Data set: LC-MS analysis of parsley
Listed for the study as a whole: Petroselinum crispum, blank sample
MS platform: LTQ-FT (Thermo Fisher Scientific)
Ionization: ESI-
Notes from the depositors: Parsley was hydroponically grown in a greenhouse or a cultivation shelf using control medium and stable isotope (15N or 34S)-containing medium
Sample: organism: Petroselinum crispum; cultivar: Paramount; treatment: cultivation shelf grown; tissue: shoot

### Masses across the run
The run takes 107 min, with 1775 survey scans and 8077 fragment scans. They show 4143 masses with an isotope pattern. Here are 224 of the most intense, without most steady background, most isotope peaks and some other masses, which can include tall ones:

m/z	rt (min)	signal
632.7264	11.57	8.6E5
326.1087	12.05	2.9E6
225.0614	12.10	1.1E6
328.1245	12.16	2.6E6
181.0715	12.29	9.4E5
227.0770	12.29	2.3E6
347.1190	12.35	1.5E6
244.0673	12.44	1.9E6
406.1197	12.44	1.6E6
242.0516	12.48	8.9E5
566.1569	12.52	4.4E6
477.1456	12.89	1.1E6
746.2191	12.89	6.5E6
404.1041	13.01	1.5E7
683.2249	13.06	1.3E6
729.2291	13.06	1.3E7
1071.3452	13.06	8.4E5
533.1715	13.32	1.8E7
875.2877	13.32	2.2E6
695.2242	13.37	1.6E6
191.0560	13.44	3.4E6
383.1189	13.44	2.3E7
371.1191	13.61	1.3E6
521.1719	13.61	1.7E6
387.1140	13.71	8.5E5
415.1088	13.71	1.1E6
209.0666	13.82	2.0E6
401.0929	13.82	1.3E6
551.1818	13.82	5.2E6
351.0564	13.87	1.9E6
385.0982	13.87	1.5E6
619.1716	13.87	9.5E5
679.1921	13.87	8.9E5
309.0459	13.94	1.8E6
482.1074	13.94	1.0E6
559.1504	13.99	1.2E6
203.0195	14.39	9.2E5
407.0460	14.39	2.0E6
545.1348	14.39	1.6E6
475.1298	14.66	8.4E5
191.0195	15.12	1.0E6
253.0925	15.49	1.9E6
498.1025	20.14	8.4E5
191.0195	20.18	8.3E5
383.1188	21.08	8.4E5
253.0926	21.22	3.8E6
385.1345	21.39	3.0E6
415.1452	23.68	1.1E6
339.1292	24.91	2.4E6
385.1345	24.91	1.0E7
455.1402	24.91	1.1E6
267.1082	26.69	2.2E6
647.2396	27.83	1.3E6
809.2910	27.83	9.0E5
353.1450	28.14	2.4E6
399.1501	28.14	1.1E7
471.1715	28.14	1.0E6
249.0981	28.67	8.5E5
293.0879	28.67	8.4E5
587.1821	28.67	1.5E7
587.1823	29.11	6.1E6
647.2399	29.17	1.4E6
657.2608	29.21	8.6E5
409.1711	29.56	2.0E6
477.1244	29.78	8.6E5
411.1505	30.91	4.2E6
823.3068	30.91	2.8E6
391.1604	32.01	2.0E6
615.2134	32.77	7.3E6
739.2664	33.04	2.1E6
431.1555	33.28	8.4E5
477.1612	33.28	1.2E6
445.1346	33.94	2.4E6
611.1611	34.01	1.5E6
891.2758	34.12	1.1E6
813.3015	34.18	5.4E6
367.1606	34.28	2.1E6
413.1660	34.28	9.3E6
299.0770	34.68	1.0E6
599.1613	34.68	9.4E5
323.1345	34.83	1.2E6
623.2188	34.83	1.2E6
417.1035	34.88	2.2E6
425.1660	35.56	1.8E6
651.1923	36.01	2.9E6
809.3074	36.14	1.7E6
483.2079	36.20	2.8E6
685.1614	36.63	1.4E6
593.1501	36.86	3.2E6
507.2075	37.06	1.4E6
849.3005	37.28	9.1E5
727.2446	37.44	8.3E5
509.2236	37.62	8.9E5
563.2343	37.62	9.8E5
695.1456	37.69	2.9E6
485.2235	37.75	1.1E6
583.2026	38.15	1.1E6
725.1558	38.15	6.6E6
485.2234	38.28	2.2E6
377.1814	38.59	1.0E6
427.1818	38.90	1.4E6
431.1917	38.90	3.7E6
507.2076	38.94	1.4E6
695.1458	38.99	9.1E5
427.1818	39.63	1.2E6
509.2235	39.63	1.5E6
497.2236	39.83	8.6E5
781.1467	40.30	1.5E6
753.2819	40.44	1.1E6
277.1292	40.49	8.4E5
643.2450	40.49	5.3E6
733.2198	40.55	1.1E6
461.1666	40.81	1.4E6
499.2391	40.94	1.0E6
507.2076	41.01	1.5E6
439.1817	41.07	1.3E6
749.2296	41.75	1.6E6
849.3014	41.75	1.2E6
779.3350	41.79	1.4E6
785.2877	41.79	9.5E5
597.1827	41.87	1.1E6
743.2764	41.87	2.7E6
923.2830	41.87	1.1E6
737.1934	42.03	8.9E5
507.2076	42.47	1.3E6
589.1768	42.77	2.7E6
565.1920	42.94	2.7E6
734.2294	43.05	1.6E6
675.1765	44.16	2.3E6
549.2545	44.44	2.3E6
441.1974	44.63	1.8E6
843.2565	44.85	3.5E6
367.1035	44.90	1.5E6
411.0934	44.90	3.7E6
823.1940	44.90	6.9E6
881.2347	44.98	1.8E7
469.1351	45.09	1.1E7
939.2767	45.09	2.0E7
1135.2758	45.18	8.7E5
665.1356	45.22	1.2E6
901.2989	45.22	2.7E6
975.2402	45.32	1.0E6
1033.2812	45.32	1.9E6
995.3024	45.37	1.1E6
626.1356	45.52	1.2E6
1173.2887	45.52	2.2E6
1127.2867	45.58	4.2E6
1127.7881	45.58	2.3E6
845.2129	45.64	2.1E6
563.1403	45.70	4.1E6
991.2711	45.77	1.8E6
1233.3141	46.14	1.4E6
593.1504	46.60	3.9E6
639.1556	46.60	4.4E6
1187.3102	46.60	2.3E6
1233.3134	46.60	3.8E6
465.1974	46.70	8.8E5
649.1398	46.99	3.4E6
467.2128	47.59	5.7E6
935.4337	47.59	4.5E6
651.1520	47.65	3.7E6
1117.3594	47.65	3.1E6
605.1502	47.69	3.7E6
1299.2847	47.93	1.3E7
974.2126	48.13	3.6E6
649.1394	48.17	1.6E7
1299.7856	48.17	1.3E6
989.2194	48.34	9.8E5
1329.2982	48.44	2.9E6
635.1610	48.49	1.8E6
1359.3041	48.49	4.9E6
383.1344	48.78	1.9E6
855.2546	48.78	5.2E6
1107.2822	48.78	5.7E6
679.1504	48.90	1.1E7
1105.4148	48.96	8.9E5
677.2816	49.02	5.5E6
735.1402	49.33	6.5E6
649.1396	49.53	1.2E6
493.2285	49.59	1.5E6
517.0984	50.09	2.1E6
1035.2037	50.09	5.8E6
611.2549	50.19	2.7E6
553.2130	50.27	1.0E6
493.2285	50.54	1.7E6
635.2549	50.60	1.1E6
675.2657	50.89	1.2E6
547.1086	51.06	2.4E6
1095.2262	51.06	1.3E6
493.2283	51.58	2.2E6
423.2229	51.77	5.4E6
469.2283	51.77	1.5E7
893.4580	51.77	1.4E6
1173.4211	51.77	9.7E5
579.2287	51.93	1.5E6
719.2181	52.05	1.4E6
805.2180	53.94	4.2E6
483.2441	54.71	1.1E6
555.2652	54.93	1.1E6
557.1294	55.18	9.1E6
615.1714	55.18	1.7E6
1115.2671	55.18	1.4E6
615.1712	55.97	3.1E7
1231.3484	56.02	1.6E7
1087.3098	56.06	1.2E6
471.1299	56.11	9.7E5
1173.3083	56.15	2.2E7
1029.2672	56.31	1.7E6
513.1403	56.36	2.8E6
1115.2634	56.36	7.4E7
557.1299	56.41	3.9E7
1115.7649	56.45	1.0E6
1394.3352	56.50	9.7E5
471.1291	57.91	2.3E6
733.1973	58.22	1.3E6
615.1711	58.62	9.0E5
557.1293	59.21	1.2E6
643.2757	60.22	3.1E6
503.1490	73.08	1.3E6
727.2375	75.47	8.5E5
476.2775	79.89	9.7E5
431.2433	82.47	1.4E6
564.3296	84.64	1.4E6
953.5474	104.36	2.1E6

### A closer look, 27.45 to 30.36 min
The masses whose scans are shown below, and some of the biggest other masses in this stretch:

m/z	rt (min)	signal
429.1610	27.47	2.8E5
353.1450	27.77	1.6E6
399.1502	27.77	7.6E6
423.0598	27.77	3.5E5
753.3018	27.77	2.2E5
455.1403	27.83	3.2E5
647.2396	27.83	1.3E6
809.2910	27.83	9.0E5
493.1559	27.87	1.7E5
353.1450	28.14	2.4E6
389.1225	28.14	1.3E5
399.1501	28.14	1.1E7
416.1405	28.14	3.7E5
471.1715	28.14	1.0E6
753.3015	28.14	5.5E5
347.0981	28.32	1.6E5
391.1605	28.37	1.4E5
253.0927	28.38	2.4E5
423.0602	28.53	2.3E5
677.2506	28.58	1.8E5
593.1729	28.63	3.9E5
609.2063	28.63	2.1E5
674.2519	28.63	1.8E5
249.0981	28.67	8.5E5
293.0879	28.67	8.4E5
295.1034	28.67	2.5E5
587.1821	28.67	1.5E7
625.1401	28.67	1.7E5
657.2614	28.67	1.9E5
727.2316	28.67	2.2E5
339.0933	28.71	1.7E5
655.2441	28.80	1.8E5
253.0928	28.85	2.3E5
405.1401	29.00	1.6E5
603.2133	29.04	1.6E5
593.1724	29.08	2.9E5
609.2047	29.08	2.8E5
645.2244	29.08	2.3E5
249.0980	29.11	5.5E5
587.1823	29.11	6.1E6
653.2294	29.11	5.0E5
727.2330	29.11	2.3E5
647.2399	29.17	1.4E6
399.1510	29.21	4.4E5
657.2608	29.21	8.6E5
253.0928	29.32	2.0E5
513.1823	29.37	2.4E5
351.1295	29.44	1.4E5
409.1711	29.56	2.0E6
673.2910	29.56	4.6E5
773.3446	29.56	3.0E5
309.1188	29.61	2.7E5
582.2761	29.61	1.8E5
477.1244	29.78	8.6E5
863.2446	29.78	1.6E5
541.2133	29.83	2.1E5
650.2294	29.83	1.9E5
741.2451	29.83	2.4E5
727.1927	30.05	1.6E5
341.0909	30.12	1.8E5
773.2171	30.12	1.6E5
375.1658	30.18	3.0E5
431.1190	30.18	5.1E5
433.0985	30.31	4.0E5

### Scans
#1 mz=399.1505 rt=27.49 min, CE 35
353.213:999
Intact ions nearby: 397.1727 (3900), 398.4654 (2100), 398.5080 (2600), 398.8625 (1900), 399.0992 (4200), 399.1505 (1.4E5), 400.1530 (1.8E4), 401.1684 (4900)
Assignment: Ion formula probably C15H27O12-. This scan alone may not settle the call. Some main peaks are unassigned, so the spectrum may be mixed.

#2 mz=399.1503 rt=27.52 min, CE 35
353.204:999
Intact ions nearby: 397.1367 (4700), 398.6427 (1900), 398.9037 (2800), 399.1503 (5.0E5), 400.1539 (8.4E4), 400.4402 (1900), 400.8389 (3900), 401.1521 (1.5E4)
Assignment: Ion formula probably C15H27O12-. This scan alone may not settle the call. Some main peaks are unassigned, so the spectrum may be mixed.

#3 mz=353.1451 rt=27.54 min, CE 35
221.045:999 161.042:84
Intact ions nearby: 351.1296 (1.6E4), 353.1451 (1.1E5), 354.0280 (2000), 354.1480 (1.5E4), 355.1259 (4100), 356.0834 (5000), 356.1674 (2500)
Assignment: Tentatively CCCOC1OC(CO)C(O)C(O)C1OC1OCC(O)C(O)C1O or a related isomer (C14H26O10, [M-H]-). This scan alone may not settle the call. Estimated probability 0.57.
Fragment ions: 221.045: C11H9O5-

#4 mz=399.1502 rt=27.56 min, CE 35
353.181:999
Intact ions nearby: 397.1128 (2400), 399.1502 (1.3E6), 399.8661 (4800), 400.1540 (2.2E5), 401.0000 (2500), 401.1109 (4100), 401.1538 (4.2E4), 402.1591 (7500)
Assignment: Comes out with scan 3, and together they fit one molecule, C14H26O10, as [M-H]- there and [M+HCOO]- here. That would make the ion C15H27O12-.

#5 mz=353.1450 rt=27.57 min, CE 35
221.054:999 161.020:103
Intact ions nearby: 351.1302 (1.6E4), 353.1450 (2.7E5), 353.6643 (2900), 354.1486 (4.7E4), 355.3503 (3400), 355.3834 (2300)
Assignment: Ion formula probably C14H25O10-. This scan alone may not settle the call. Some main peaks are unassigned, so the spectrum may be mixed.

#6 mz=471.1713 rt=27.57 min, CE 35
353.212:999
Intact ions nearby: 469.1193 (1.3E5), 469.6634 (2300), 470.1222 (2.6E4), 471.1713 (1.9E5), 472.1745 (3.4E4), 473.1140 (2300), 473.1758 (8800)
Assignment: Ion formula probably C18H31O14-. This scan alone may not settle the call. Some main peaks are unassigned, so the spectrum may be mixed.

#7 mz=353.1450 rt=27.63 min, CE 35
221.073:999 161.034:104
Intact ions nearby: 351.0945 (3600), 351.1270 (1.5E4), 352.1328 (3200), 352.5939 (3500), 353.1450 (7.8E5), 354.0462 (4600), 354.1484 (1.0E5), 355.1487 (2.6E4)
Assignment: Ion formula probably C14H25O10-. This scan alone may not settle the call. Some main peaks are unassigned, so the spectrum may be mixed.

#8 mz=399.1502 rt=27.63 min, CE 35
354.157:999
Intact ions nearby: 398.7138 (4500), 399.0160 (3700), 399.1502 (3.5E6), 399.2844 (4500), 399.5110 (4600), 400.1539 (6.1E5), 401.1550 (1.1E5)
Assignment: Comes out with scan 3, and the two masses fit one molecule, C14H26O10, as [M-H]- there and [M+HCOO]- here. That would make the ion C15H27O12-.

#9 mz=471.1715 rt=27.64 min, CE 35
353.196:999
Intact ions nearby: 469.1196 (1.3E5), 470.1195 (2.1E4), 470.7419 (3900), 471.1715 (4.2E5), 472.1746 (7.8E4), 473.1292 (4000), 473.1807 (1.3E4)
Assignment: Ion formula probably C18H31O14-. This scan alone may not settle the call. Some main peaks are unassigned, so the spectrum may be mixed.

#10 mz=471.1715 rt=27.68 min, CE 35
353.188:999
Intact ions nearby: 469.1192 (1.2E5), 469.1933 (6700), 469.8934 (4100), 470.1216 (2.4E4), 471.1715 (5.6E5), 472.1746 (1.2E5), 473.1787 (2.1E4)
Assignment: Ion formula probably C18H31O14-. This scan alone may not settle the call. Some main peaks are unassigned, so the spectrum may be mixed.

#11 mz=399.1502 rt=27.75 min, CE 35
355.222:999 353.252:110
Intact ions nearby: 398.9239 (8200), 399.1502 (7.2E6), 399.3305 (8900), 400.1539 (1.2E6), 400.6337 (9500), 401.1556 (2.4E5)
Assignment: This mass peaks at the same time as that of scan 3, and together they fit one molecule, C14H26O10, as [M-H]- there and [M+HCOO]- here. The ion is then C15H27O12-.

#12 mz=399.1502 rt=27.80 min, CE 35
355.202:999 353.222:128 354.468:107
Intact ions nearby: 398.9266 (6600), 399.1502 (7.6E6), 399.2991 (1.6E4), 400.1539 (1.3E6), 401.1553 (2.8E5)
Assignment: This mass peaks at the same time as that of scan 3, and the two masses fit one molecule, C14H26O10, as [M-H]- there and [M+HCOO]- here. The ion is then C15H27O12-.

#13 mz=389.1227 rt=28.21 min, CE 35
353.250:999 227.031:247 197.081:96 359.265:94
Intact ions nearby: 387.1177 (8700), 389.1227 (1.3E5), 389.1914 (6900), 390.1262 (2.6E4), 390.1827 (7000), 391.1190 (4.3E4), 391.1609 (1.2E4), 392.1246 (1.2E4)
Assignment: Ion formula probably C14H26ClO10-. This ion alone may not settle the call. Some main peaks are unassigned, so the spectrum may be mixed.

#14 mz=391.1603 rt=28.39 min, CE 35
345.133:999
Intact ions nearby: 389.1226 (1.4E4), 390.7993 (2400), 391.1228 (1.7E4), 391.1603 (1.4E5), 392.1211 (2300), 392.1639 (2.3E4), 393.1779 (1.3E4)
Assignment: Ion formula probably C17H27O10-. This scan alone may not settle the call. Some main peaks are unassigned, so the spectrum may be mixed.

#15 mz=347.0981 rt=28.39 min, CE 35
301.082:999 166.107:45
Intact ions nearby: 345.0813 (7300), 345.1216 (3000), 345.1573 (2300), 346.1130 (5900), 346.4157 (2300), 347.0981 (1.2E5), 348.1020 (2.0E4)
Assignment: Ion formula probably C14H19O10-. This scan alone may not settle the call. Some main peaks are unassigned, so the spectrum may be mixed.

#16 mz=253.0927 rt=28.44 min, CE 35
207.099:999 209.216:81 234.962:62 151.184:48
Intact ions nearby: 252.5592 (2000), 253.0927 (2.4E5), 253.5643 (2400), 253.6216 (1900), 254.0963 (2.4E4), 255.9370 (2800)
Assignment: Ion formula probably C9H17O8-. Some main peaks are unassigned, so the spectrum may be mixed.

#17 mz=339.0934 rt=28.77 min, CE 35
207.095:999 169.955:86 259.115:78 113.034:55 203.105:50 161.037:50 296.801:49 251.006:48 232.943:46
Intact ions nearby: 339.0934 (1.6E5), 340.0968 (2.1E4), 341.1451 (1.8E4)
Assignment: Formula candidates: C16H20ClN2O2S-, score 0.11.

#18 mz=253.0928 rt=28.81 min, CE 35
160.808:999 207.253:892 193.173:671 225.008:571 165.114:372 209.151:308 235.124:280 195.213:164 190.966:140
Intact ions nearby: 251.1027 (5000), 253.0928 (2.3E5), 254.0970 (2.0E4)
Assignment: Ion formula probably C9H17O8-. Some main peaks are unassigned, so the spectrum may be mixed.

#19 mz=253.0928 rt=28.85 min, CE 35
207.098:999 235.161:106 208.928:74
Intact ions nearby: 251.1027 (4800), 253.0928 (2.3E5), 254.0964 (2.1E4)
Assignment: Ion formula probably C9H17O8-. Some main peaks are unassigned, so the spectrum may be mixed.

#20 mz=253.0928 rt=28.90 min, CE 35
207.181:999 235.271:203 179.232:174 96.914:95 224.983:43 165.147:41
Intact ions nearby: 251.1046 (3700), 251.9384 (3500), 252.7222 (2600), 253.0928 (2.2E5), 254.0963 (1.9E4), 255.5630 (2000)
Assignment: Ion formula probably C9H17O8-. Some main peaks are unassigned, so the spectrum may be mixed.

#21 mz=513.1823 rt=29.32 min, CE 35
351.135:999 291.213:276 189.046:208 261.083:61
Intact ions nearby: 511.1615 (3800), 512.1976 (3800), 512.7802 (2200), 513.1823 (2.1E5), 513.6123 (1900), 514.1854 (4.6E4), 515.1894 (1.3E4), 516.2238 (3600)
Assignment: Ion formula C20H33O15-; adduct and structure open. This scan alone may not settle the call.

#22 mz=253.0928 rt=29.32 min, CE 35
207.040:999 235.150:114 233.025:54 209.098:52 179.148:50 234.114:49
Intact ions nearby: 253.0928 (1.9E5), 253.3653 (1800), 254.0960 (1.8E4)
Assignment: Ion formula probably C9H17O8-. This scan alone may not settle the call. Some main peaks are unassigned, so the spectrum may be mixed.

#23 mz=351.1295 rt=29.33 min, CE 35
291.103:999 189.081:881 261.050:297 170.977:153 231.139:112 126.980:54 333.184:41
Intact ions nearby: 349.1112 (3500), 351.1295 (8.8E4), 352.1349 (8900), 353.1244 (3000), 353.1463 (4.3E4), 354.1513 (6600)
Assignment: Ion formula probably C14H23O10-. This scan alone may not settle the call. Some main peaks are unassigned, so the spectrum may be mixed.

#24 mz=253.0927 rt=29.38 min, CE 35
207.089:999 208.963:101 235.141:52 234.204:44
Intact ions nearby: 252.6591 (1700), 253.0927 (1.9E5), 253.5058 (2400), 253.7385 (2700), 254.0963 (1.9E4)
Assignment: Ion formula probably C9H17O8-. This scan alone may not settle the call.

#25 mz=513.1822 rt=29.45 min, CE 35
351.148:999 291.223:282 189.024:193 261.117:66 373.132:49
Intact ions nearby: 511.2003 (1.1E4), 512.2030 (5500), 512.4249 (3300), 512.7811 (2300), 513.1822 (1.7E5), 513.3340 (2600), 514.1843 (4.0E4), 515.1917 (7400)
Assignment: Ion formula C20H33O15-; adduct and structure open. This scan alone may not settle the call.

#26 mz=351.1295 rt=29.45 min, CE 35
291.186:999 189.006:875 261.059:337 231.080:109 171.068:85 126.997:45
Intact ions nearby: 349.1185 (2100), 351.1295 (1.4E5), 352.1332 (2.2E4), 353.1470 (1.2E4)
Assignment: Ion formula C14H23O10-; adduct and structure open. This scan alone may not settle the call. Some main peaks are unassigned, so the spectrum may be mixed.

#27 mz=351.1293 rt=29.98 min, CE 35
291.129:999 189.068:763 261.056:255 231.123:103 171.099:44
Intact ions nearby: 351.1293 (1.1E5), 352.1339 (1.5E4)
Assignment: Formula candidates: C18H21ClFN2O2-, score 0.27.

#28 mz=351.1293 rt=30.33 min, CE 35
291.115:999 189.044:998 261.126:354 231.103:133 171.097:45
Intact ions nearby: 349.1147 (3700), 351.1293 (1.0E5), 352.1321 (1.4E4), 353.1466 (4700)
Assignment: Ion formula C14H23O10-; adduct and structure open. This scan alone may not settle the call. Some main peaks are unassigned, so the spectrum may be mixed.

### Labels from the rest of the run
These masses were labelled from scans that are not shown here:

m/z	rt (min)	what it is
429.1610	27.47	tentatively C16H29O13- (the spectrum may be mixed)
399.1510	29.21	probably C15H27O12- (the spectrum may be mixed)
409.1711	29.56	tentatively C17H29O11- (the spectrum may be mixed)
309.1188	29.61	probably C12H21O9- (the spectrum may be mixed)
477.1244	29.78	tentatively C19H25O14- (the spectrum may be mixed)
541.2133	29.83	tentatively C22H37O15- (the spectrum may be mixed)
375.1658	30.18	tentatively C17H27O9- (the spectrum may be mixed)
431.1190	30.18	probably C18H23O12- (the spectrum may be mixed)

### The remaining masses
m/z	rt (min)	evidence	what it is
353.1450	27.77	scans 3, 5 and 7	tentatively CCCOC1OC(CO)C(O)C(O)C1OC1OCC(O)C(O)C1O or an isomer, C14H26O10 [M-H]-
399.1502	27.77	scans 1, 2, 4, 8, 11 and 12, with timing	probably [M+HCOO]- of the molecule that gives 353.1450 (tentatively CCCOC1OC(CO)C(O)C(O)C1OC1OCC(O)C(O)C1O or an isomer)
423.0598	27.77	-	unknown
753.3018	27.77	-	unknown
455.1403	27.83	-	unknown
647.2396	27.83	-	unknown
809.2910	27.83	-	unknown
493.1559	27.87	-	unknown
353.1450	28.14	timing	probably [M-H]- of the molecule that gives 389.1225 (tentatively C14H26O10)
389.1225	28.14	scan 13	tentatively C14H26ClO10- (the spectrum may be mixed), which with 353.1450, 399.1501 and 416.1405 fits [M+Cl]- of C14H26O10
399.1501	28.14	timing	probably [M+HCOO]- of the molecule that gives 389.1225 (tentatively C14H26O10)
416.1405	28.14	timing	probably [M+NO3]- of the molecule that gives 389.1225 (tentatively C14H26O10)
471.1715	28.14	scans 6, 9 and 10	tentatively C18H31O14- (the spectrum may be mixed)
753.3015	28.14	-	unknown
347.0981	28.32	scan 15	tentatively C14H19O10- (the spectrum may be mixed)
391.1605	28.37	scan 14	tentatively C17H27O10- (the spectrum may be mixed)
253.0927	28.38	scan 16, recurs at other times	tentatively C9H17O8- (the spectrum may be mixed) (perhaps background, or a peak's tail)
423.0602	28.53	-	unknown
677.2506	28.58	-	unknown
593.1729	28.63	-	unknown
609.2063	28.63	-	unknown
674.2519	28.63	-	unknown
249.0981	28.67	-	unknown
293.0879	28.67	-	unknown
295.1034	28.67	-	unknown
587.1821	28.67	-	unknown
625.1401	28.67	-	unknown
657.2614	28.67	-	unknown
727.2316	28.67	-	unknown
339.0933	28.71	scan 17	unknown
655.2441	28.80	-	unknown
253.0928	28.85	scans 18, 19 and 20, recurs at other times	tentatively C9H17O8- (the spectrum may be mixed) (perhaps background, or a peak's tail)
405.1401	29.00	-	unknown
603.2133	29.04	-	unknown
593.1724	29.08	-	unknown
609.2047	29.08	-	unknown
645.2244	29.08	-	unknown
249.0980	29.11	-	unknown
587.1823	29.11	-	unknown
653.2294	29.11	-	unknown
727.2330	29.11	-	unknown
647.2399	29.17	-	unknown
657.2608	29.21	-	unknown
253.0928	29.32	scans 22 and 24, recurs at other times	tentatively C9H17O8- (the spectrum may be mixed) (perhaps background, or a peak's tail)
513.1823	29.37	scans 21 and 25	probably C20H33O15-
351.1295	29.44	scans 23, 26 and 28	tentatively C14H23O10- (the spectrum may be mixed)
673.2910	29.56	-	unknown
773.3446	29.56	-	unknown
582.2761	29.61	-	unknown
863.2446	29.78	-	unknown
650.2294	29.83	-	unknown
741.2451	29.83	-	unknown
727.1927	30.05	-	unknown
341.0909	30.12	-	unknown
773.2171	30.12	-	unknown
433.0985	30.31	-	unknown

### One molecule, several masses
- At 27.77 min, 2 masses probably come from one molecule, tentatively CCCOC1OC(CO)C(O)C(O)C1OC1OCC(O)C(O)C1O or an isomer (C14H26O10): 353.1450 [M-H]- and 399.1502 [M+HCOO]-.
- At 28.14 min, 4 masses probably come from one molecule, C14H26O10: 389.1225 [M+Cl]-, 353.1450 [M-H]-, 399.1501 [M+HCOO]- and 416.1405 [M+NO3]-.